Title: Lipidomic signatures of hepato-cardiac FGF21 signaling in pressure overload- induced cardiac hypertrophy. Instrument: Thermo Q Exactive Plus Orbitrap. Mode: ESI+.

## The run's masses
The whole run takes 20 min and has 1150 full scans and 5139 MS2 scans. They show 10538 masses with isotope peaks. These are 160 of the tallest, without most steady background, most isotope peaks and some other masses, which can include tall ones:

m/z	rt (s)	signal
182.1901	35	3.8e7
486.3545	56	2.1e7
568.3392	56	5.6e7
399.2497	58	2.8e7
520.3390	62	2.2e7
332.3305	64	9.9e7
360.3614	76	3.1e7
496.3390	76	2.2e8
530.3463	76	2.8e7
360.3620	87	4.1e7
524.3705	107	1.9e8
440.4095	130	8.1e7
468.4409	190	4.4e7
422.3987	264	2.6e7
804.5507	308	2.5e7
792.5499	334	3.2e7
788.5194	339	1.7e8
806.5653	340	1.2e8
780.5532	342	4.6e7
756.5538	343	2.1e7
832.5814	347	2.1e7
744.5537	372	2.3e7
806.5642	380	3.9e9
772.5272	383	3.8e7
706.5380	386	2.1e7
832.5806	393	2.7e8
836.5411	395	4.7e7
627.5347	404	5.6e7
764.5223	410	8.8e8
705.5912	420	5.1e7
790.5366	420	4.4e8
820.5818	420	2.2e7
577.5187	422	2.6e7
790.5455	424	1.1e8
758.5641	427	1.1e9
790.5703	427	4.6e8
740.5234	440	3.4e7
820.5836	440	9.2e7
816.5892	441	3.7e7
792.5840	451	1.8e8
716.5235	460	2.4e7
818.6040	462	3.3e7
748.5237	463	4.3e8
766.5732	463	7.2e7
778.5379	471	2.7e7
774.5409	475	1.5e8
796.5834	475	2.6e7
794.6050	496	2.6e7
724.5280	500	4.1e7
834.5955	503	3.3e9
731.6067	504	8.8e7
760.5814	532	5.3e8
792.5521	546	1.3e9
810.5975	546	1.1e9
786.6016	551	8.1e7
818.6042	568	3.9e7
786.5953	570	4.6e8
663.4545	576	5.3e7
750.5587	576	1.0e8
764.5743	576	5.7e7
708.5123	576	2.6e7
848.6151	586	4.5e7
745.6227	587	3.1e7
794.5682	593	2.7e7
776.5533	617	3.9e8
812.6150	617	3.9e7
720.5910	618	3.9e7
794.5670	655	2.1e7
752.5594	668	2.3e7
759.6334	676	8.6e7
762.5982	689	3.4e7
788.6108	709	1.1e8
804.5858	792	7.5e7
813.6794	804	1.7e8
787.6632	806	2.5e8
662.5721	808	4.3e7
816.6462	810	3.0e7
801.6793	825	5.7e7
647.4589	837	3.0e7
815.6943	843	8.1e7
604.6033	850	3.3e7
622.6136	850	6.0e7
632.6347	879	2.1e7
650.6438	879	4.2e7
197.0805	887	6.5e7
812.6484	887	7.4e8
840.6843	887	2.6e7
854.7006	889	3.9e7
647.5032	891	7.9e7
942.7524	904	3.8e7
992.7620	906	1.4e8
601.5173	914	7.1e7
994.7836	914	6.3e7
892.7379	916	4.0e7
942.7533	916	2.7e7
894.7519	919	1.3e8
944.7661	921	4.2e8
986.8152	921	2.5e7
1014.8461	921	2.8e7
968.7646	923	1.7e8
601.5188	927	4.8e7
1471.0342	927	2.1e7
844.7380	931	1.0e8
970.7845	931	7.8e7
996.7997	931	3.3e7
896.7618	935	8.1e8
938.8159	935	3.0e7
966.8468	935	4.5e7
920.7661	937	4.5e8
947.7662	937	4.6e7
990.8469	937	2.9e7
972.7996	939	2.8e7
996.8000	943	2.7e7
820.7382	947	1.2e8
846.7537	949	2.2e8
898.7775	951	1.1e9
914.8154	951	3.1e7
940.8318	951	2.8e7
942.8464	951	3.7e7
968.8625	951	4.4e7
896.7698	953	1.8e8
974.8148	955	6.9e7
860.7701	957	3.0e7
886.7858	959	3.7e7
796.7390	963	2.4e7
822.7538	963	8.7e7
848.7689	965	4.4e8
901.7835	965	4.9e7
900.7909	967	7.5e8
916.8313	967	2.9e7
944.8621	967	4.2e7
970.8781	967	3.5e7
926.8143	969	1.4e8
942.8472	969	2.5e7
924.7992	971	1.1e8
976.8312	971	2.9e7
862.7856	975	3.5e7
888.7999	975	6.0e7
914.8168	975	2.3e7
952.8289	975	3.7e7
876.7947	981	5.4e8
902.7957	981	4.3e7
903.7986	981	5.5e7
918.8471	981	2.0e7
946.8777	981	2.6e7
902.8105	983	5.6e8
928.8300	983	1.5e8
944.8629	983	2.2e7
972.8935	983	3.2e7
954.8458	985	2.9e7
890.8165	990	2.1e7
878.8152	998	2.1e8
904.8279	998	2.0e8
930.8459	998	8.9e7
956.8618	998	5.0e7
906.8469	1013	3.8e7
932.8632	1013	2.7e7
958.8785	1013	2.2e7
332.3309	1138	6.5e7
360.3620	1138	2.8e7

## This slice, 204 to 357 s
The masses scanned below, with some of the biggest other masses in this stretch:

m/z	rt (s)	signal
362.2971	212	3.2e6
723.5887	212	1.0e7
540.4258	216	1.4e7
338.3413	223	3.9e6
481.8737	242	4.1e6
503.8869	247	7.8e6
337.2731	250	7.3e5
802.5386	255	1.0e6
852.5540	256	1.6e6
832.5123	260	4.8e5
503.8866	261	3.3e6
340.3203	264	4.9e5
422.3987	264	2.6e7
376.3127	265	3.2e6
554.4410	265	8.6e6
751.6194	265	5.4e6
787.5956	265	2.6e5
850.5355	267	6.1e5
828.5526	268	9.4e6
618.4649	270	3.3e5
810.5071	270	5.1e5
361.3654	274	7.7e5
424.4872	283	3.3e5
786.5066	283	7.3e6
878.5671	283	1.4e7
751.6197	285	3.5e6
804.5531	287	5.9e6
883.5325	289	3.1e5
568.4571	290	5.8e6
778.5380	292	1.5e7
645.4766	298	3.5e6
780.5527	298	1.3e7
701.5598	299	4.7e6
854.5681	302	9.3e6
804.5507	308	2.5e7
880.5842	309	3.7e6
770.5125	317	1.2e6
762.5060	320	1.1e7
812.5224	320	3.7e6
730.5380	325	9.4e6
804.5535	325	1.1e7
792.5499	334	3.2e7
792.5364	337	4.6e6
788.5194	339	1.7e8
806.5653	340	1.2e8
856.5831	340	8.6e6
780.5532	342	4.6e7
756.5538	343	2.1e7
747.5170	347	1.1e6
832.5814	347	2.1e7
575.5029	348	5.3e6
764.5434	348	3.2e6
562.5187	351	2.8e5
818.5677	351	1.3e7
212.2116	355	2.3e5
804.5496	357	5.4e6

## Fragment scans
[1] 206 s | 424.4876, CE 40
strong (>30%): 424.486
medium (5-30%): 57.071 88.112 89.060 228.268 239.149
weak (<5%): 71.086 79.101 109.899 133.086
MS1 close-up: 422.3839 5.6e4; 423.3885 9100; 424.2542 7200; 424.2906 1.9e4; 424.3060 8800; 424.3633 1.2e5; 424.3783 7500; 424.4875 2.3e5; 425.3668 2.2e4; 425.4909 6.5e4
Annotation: By mass alone: 89.060 C4H9O2+, 88.112 C5H14N+, 71.086 C5H11+, 57.071 C4H9+. Possible markers: 89.060 (polyethylene glycol unit). No confident formula. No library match.

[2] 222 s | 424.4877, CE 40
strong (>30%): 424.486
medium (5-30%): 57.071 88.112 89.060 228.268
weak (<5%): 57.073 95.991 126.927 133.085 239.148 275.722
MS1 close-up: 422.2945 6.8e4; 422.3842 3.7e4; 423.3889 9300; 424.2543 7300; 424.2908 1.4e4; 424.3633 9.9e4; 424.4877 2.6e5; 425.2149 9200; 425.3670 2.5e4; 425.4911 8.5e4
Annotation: Composition C29H62N+; not identified further. Class: Organonitrogen compounds. This scan alone may not settle the call.
Candidates, with the chance of each:
- N-methyl-N-tetradecyltetradecan-1-amine, CCCCCCCCCCCCCCN(C)CCCCCCCCCCCCCC as [M+H]+ 0.09
- butyl-didodecyl-methylazanium, CCCCCCCCCCCC[N+](C)(CCCC)CCCCCCCCCCCC as [M]+ 0.06
- CCCCCCCCCCCCCC[N+](C)(CCCC)CCCCCCCCCC as [M]+ (in silico) 0.04
- dimethyl-tetradecyl-tridecylazanium, CCCCCCCCCCCCCC[N+](C)(C)CCCCCCCCCCCCC as [M]+ 0.04
- none of these 0.77
Peak formulas, by exact mass:
- 57.071 C4H9+
- 88.112 C5H14N+
- 228.268 C15H34N+
- 424.486 C29H62N+ precursor

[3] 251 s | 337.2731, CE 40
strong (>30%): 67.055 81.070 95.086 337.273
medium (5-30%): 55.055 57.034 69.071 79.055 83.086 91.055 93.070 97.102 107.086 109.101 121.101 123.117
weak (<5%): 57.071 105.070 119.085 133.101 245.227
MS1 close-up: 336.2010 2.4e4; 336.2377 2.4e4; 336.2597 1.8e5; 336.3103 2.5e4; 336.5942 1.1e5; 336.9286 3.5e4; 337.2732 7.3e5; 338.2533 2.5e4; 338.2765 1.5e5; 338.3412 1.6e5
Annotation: Composition C21H37O3+; not identified further.
Peak formulas, by exact mass:
- 55.055 C4H7+
- 57.034 C3H5O+
- 57.071 C4H9+
- 67.055 C5H7+
- 69.071 C5H9+
- 79.055 C6H7+
- 81.070 C6H9+
- 83.086 C6H11+
- 91.055 C7H7+
- 93.070 C7H9+
- 95.086 C7H11+
- 97.102 C7H13+
- 105.070 C8H9+
- 107.086 C8H11+
- 109.101 C8H13+
- 119.085 C9H11+
- 121.101 C9H13+
- 123.117 C9H15+
- 133.101 C10H13+
- 245.227 C18H29+
- 337.273 C21H37O3+ precursor

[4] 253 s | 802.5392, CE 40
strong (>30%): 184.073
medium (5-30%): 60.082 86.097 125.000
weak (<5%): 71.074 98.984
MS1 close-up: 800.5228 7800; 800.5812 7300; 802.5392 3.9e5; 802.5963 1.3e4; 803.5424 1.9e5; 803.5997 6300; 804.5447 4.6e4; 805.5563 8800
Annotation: PC 38:8, C46H76NO8P, [M+H]+; phosphatidylcholine by its class-specific fragments.
Peak formulas, by exact mass:
- 60.082 C3H10N+
- 86.097 C5H12N+
- 98.984 H4O4P+
- 125.000 C2H6O4P+
- 184.073 C5H15NO4P+

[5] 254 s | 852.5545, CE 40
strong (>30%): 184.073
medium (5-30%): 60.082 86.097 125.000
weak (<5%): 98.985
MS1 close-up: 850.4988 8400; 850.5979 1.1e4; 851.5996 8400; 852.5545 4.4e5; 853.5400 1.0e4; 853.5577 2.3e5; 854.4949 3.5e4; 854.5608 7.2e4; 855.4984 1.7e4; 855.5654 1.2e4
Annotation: Level 3: PC 42:11 | C50H78NO8P | [M+H]+.
Peak formulas, by exact mass:
- 60.082 C3H10N+
- 86.097 C5H12N+
- 98.985 H4O4P+
- 125.000 C2H6O4P+
- 184.073 C5H15NO4P+

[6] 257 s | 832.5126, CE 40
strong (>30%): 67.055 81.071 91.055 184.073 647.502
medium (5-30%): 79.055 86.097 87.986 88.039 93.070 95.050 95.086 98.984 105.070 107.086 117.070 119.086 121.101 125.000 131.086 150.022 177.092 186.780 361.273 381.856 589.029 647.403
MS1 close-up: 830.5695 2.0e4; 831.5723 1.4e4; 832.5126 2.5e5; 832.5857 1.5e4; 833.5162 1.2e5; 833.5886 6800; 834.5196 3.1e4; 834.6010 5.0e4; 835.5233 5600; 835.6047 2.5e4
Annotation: Lipid: PS 40:8 (C46H74NO10P, [M+H]+). Only the total of carbons and double bonds is known.
Peak formulas, by exact mass:
- 67.055 C5H7+
- 79.055 C6H7+
- 81.071 C6H9+
- 88.039 C3H6NO2+
- 91.055 C7H7+
- 93.070 C7H9+
- 95.050 C6H7O+
- 95.086 C7H11+
- 98.984 H4O4P+
- 105.070 C8H9+
- 107.086 C8H11+
- 117.070 C9H9+
- 119.086 C9H11+
- 121.101 C9H13+
- 131.086 C10H11+
- 177.092 C11H13O2+
- 361.273 C23H37O3+

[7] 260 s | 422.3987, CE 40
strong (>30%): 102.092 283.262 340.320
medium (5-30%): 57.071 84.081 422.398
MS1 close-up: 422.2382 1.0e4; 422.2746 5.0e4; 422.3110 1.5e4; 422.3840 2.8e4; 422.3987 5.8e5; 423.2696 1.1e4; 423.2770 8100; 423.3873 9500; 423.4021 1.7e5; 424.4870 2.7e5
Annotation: Composition C27H52NO2+; not identified further.
Peak formulas, by exact mass:
- 57.071 C4H9+
- 84.081 C5H10N+
- 102.092 C5H12NO+
- 340.320 C21H42NO2+
- 422.398 C27H52NO2+ precursor

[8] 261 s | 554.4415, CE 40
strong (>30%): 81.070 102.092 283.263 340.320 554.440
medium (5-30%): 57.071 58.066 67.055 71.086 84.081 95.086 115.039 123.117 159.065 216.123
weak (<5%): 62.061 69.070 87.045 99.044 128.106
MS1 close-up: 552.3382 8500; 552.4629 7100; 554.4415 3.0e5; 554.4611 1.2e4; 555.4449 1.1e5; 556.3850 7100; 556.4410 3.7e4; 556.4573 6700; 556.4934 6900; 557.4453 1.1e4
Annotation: Composition C32H60NO6+; not identified further. Class: Fatty Acyls.
Peak formulas, by exact mass:
- 57.071 C4H9+
- 58.066 C3H8N+
- 62.061 C2H8NO+
- 67.055 C5H7+
- 69.070 C5H9+
- 71.086 C5H11+
- 81.070 C6H9+
- 84.081 C5H10N+
- 87.045 C4H7O2+
- 95.086 C7H11+
- 99.044 C5H7O2+
- 102.092 C5H12NO+
- 115.039 C5H7O3+
- 123.117 C9H15+
- 159.065 C7H11O4+
- 216.123 C10H18NO4+
- 283.263 C18H35O2+
- 340.320 C21H42NO2+
- 554.440 C32H60NO6+ precursor

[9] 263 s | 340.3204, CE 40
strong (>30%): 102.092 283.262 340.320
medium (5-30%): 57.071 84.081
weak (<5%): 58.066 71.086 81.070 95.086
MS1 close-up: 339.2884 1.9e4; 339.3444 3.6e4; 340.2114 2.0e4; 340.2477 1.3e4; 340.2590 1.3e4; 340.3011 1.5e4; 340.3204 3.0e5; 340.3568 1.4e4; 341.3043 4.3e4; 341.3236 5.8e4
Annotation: Elutes with scan 7, which has this ion among its fragments, so it may be a piece formed before the scan. From this scan alone: Composition C21H42NO2+; not identified further.
Peak formulas, by exact mass:
- 57.071 C4H9+
- 58.066 C3H8N+
- 71.086 C5H11+
- 81.070 C6H9+
- 84.081 C5H10N+
- 95.086 C7H11+
- 102.092 C5H12NO+
- 283.262 C18H35O2+
- 340.320 C21H42NO2+ precursor

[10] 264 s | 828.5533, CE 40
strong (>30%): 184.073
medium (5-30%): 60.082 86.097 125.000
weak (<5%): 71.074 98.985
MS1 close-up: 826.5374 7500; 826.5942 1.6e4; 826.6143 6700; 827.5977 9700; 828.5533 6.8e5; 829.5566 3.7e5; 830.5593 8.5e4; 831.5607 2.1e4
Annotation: Level 3: PC 40:9 | C48H78NO8P | [M+H]+.
Peak formulas, by exact mass:
- 60.082 C3H10N+
- 86.097 C5H12N+
- 98.985 H4O4P+
- 125.000 C2H6O4P+
- 184.073 C5H15NO4P+

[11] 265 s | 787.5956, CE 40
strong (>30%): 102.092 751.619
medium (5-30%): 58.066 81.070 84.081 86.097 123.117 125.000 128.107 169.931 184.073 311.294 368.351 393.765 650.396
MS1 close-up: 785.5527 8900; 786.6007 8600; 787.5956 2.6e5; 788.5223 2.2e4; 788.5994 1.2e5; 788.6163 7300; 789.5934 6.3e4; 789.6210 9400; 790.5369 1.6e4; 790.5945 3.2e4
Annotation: Precursor loses HCl to 751.619. By mass alone: 123.117 C9H15+, 86.097 C5H12N+, 84.081 C5H10N+, 81.070 C6H9+, 58.066 C3H8N+. Possible markers: 84.081 (lysine or pipecolate immonium). No confident formula. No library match.

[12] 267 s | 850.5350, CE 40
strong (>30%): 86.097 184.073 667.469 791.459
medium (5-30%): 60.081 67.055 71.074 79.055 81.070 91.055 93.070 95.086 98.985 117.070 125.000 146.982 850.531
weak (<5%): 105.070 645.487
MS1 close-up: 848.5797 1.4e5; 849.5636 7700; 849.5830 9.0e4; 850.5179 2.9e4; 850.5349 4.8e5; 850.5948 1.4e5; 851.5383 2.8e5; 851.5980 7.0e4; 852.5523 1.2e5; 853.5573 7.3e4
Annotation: Comes out with scan 10, and together they fit one molecule, C48H78NO8P, as [M+H]+ there and [M+Na]+ here. The ion is then C48H78NNaO8P+.
Peak formulas, by exact mass:
- 60.081 C3H10N+
- 67.055 C5H7+
- 79.055 C6H7+
- 81.070 C6H9+
- 86.097 C5H12N+
- 91.055 C7H7+
- 93.070 C7H9+
- 95.086 C7H11+
- 105.070 C8H9+
- 117.070 C9H9+
- 146.982 C2H5NaO4P+
- 850.531 C48H78NNaO8P+ precursor

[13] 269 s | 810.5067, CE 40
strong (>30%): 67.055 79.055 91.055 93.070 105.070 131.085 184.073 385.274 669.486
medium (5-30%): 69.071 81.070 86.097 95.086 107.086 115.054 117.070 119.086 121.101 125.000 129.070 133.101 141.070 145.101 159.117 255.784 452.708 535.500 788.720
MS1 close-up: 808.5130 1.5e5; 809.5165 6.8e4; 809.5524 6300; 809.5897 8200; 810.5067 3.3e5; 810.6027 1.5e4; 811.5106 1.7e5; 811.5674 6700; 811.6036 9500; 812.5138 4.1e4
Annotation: Composition C47H73NO8P+; not identified further.
Peak formulas, by exact mass:
- 67.055 C5H7+
- 69.071 C5H9+
- 79.055 C6H7+
- 81.070 C6H9+
- 86.097 C5H12N+
- 91.055 C7H7+
- 93.070 C7H9+
- 95.086 C7H11+
- 105.070 C8H9+
- 107.086 C8H11+
- 115.054 C9H7+
- 117.070 C9H9+
- 119.086 C9H11+
- 121.101 C9H13+
- 125.000 C2H6O4P+
- 129.070 C10H9+
- 131.085 C10H11+
- 133.101 C10H13+
- 141.070 C11H9+
- 145.101 C11H13+
- 159.117 C12H15+
- 184.073 C5H15NO4P+

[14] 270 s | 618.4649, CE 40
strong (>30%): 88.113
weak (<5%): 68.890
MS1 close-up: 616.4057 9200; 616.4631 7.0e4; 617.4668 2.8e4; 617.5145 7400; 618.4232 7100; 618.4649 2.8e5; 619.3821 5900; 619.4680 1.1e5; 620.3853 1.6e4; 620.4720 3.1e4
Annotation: By mass alone: 88.113 C5H14N+. Ranked ion formulas (unconfirmed): C37H65NO4P+ 0.18. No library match.

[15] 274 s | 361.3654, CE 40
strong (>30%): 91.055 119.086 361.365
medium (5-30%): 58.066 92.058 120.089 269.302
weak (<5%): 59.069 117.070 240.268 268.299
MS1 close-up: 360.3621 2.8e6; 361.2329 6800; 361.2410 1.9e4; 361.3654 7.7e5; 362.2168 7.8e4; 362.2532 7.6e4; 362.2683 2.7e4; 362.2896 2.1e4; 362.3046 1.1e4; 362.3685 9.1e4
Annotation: C25H46N+; most likely C25H46N as [M]+. No structure assigned. What was isolated is the M+1 isotope of that ion.

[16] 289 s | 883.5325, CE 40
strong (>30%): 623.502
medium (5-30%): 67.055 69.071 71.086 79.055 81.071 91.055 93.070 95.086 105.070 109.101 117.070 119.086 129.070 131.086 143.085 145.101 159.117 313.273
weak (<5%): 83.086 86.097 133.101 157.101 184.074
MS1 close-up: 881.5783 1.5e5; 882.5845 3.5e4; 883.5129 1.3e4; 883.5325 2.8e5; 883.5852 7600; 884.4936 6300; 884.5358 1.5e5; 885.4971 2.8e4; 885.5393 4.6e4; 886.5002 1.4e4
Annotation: Likely the lipid PI 38:6 (C47H79O13P, [M+H]+).
Peak formulas, by exact mass:
- 67.055 C5H7+
- 69.071 C5H9+
- 71.086 C5H11+
- 79.055 C6H7+
- 81.071 C6H9+
- 83.086 C6H11+
- 91.055 C7H7+
- 93.070 C7H9+
- 95.086 C7H11+
- 105.070 C8H9+
- 109.101 C8H13+
- 117.070 C9H9+
- 119.086 C9H11+
- 129.070 C10H9+
- 131.086 C10H11+
- 133.101 C10H13+
- 143.085 C11H11+
- 145.101 C11H13+
- 157.101 C12H13+
- 159.117 C12H15+
- 313.273 C19H37O3+

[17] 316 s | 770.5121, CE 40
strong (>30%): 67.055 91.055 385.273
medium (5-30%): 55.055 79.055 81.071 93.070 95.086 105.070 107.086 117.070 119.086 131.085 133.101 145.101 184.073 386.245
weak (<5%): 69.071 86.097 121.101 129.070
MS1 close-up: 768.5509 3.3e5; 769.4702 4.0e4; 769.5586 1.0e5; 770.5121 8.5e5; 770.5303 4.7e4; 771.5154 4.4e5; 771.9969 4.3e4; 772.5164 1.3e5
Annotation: Ion formula probably C45H73NO7P+. Class: Glycerophospholipids.
Peak formulas, by exact mass:
- 55.055 C4H7+
- 67.055 C5H7+
- 69.071 C5H9+
- 79.055 C6H7+
- 81.071 C6H9+
- 86.097 C5H12N+
- 91.055 C7H7+
- 93.070 C7H9+
- 95.086 C7H11+
- 105.070 C8H9+
- 107.086 C8H11+
- 117.070 C9H9+
- 119.086 C9H11+
- 121.101 C9H13+
- 129.070 C10H9+
- 131.085 C10H11+
- 133.101 C10H13+
- 145.101 C11H13+
- 184.073 C5H15NO4P+
- 386.245 C20H37NO4P+

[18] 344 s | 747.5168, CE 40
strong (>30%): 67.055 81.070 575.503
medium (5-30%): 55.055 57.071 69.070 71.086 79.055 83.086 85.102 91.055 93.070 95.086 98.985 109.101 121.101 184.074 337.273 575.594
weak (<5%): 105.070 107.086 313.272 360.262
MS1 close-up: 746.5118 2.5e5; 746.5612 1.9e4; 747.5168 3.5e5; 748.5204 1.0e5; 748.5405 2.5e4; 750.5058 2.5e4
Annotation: Ion formula probably C40H76O10P+.
Peak formulas, by exact mass:
- 55.055 C4H7+
- 57.071 C4H9+
- 67.055 C5H7+
- 69.070 C5H9+
- 71.086 C5H11+
- 79.055 C6H7+
- 81.070 C6H9+
- 83.086 C6H11+
- 85.102 C6H13+
- 91.055 C7H7+
- 93.070 C7H9+
- 95.086 C7H11+
- 98.985 H4O4P+
- 105.070 C8H9+
- 107.086 C8H11+
- 109.101 C8H13+
- 121.101 C9H13+
- 337.273 C21H37O3+
- 575.503 C37H67O4+

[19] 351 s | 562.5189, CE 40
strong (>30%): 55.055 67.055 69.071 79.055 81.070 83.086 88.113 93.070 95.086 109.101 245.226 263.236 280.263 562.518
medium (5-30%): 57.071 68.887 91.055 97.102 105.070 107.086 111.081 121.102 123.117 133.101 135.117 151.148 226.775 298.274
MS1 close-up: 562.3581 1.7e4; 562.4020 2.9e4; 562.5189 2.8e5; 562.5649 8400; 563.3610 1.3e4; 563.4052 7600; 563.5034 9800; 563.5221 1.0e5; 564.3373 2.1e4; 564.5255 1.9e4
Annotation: Ion formula probably C36H68NO3+. The call may need more than this one scan.
Peak formulas, by exact mass:
- 55.055 C4H7+
- 57.071 C4H9+
- 67.055 C5H7+
- 69.071 C5H9+
- 79.055 C6H7+
- 81.070 C6H9+
- 83.086 C6H11+
- 88.113 C5H14N+
- 91.055 C7H7+
- 93.070 C7H9+
- 95.086 C7H11+
- 97.102 C7H13+
- 105.070 C8H9+
- 107.086 C8H11+
- 109.101 C8H13+
- 111.081 C7H11O+
- 121.102 C9H13+
- 123.117 C9H15+
- 133.101 C10H13+
- 135.117 C10H15+
- 151.148 C11H19+
- 245.226 C18H29+
- 280.263 C18H34NO+
- 298.274 C18H36NO2+
- 562.518 C36H68NO3+ precursor

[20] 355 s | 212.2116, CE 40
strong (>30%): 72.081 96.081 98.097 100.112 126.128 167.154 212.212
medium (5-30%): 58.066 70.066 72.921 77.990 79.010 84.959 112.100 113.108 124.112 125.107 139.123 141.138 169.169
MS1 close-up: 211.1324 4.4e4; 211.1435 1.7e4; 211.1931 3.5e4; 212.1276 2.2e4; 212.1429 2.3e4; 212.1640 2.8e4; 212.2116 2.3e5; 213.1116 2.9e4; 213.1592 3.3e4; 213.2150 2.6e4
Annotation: Composition C12H26N3+; not identified further. Another ion of the same compound would help confirm this.
Peak formulas, by exact mass:
- 58.066 C3H8N+
- 70.066 C4H8N+
- 72.081 C4H10N+
- 96.081 C6H10N+
- 98.097 C6H12N+
- 100.112 C6H14N+
- 113.108 C6H13N2+
- 124.112 C8H14N+
- 125.107 C7H13N2+
- 126.128 C8H16N+
- 139.123 C8H15N2+
- 141.138 C8H17N2+
- 212.212 C12H26N3+ precursor

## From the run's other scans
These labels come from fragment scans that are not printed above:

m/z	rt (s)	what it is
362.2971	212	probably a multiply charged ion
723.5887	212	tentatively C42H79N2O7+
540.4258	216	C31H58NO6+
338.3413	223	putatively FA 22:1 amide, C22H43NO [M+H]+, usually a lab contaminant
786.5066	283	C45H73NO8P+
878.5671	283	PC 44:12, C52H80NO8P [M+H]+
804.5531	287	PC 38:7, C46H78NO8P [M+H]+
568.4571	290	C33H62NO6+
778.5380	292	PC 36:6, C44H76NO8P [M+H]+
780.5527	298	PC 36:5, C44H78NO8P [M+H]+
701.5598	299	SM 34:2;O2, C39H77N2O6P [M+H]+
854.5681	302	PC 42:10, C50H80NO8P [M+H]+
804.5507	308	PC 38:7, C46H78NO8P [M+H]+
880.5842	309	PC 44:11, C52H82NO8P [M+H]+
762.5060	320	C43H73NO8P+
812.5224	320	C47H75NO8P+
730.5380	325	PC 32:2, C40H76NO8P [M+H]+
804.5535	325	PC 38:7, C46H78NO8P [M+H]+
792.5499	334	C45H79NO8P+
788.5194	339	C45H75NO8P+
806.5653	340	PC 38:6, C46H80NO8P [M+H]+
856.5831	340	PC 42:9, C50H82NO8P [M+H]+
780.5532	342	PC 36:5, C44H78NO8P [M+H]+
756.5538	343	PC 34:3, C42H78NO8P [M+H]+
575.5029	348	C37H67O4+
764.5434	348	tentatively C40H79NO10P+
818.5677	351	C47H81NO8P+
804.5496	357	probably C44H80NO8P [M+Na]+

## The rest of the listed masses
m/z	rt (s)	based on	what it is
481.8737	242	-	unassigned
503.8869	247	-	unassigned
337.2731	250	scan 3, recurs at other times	C21H37O3+ (perhaps background, or a peak's tail)
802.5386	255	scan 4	PC 38:8, C46H76NO8P [M+H]+
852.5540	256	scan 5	PC 42:11, C50H78NO8P [M+H]+
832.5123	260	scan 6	PS 40:8, C46H74NO10P [M+H]+
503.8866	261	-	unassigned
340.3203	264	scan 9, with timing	C21H42NO2+, probably an in-source fragment of the molecule that gives 422.3987 (C27H52NO2+)
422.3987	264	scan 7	C27H52NO2+
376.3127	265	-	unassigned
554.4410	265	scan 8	C32H60NO6+
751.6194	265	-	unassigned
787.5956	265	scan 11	unassigned
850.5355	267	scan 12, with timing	probably [M+Na]+ of the molecule that gives 828.5526 (PC 40:9)
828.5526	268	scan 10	PC 40:9, C48H78NO8P [M+H]+
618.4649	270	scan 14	unassigned
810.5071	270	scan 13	C47H73NO8P+
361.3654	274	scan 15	perhaps an isotope peak of C25H46N+
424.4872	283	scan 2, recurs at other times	probably C29H62N+ (perhaps background, or a peak's tail)
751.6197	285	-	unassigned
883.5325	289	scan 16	likely PI 38:6, C47H79O13P [M+H]+
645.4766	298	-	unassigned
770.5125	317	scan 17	tentatively C45H73NO7P+
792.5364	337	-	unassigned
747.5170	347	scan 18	tentatively C40H76O10P+
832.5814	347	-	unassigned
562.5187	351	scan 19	tentatively C36H68NO3+
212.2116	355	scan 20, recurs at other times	probably C12H26N3+ (perhaps background, or a peak's tail)

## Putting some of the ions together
- At 268 s, 2 masses probably come from one molecule, PC 40:9 (C48H78NO8P): 828.5526 [M+H]+ and 850.5355 [M+Na]+.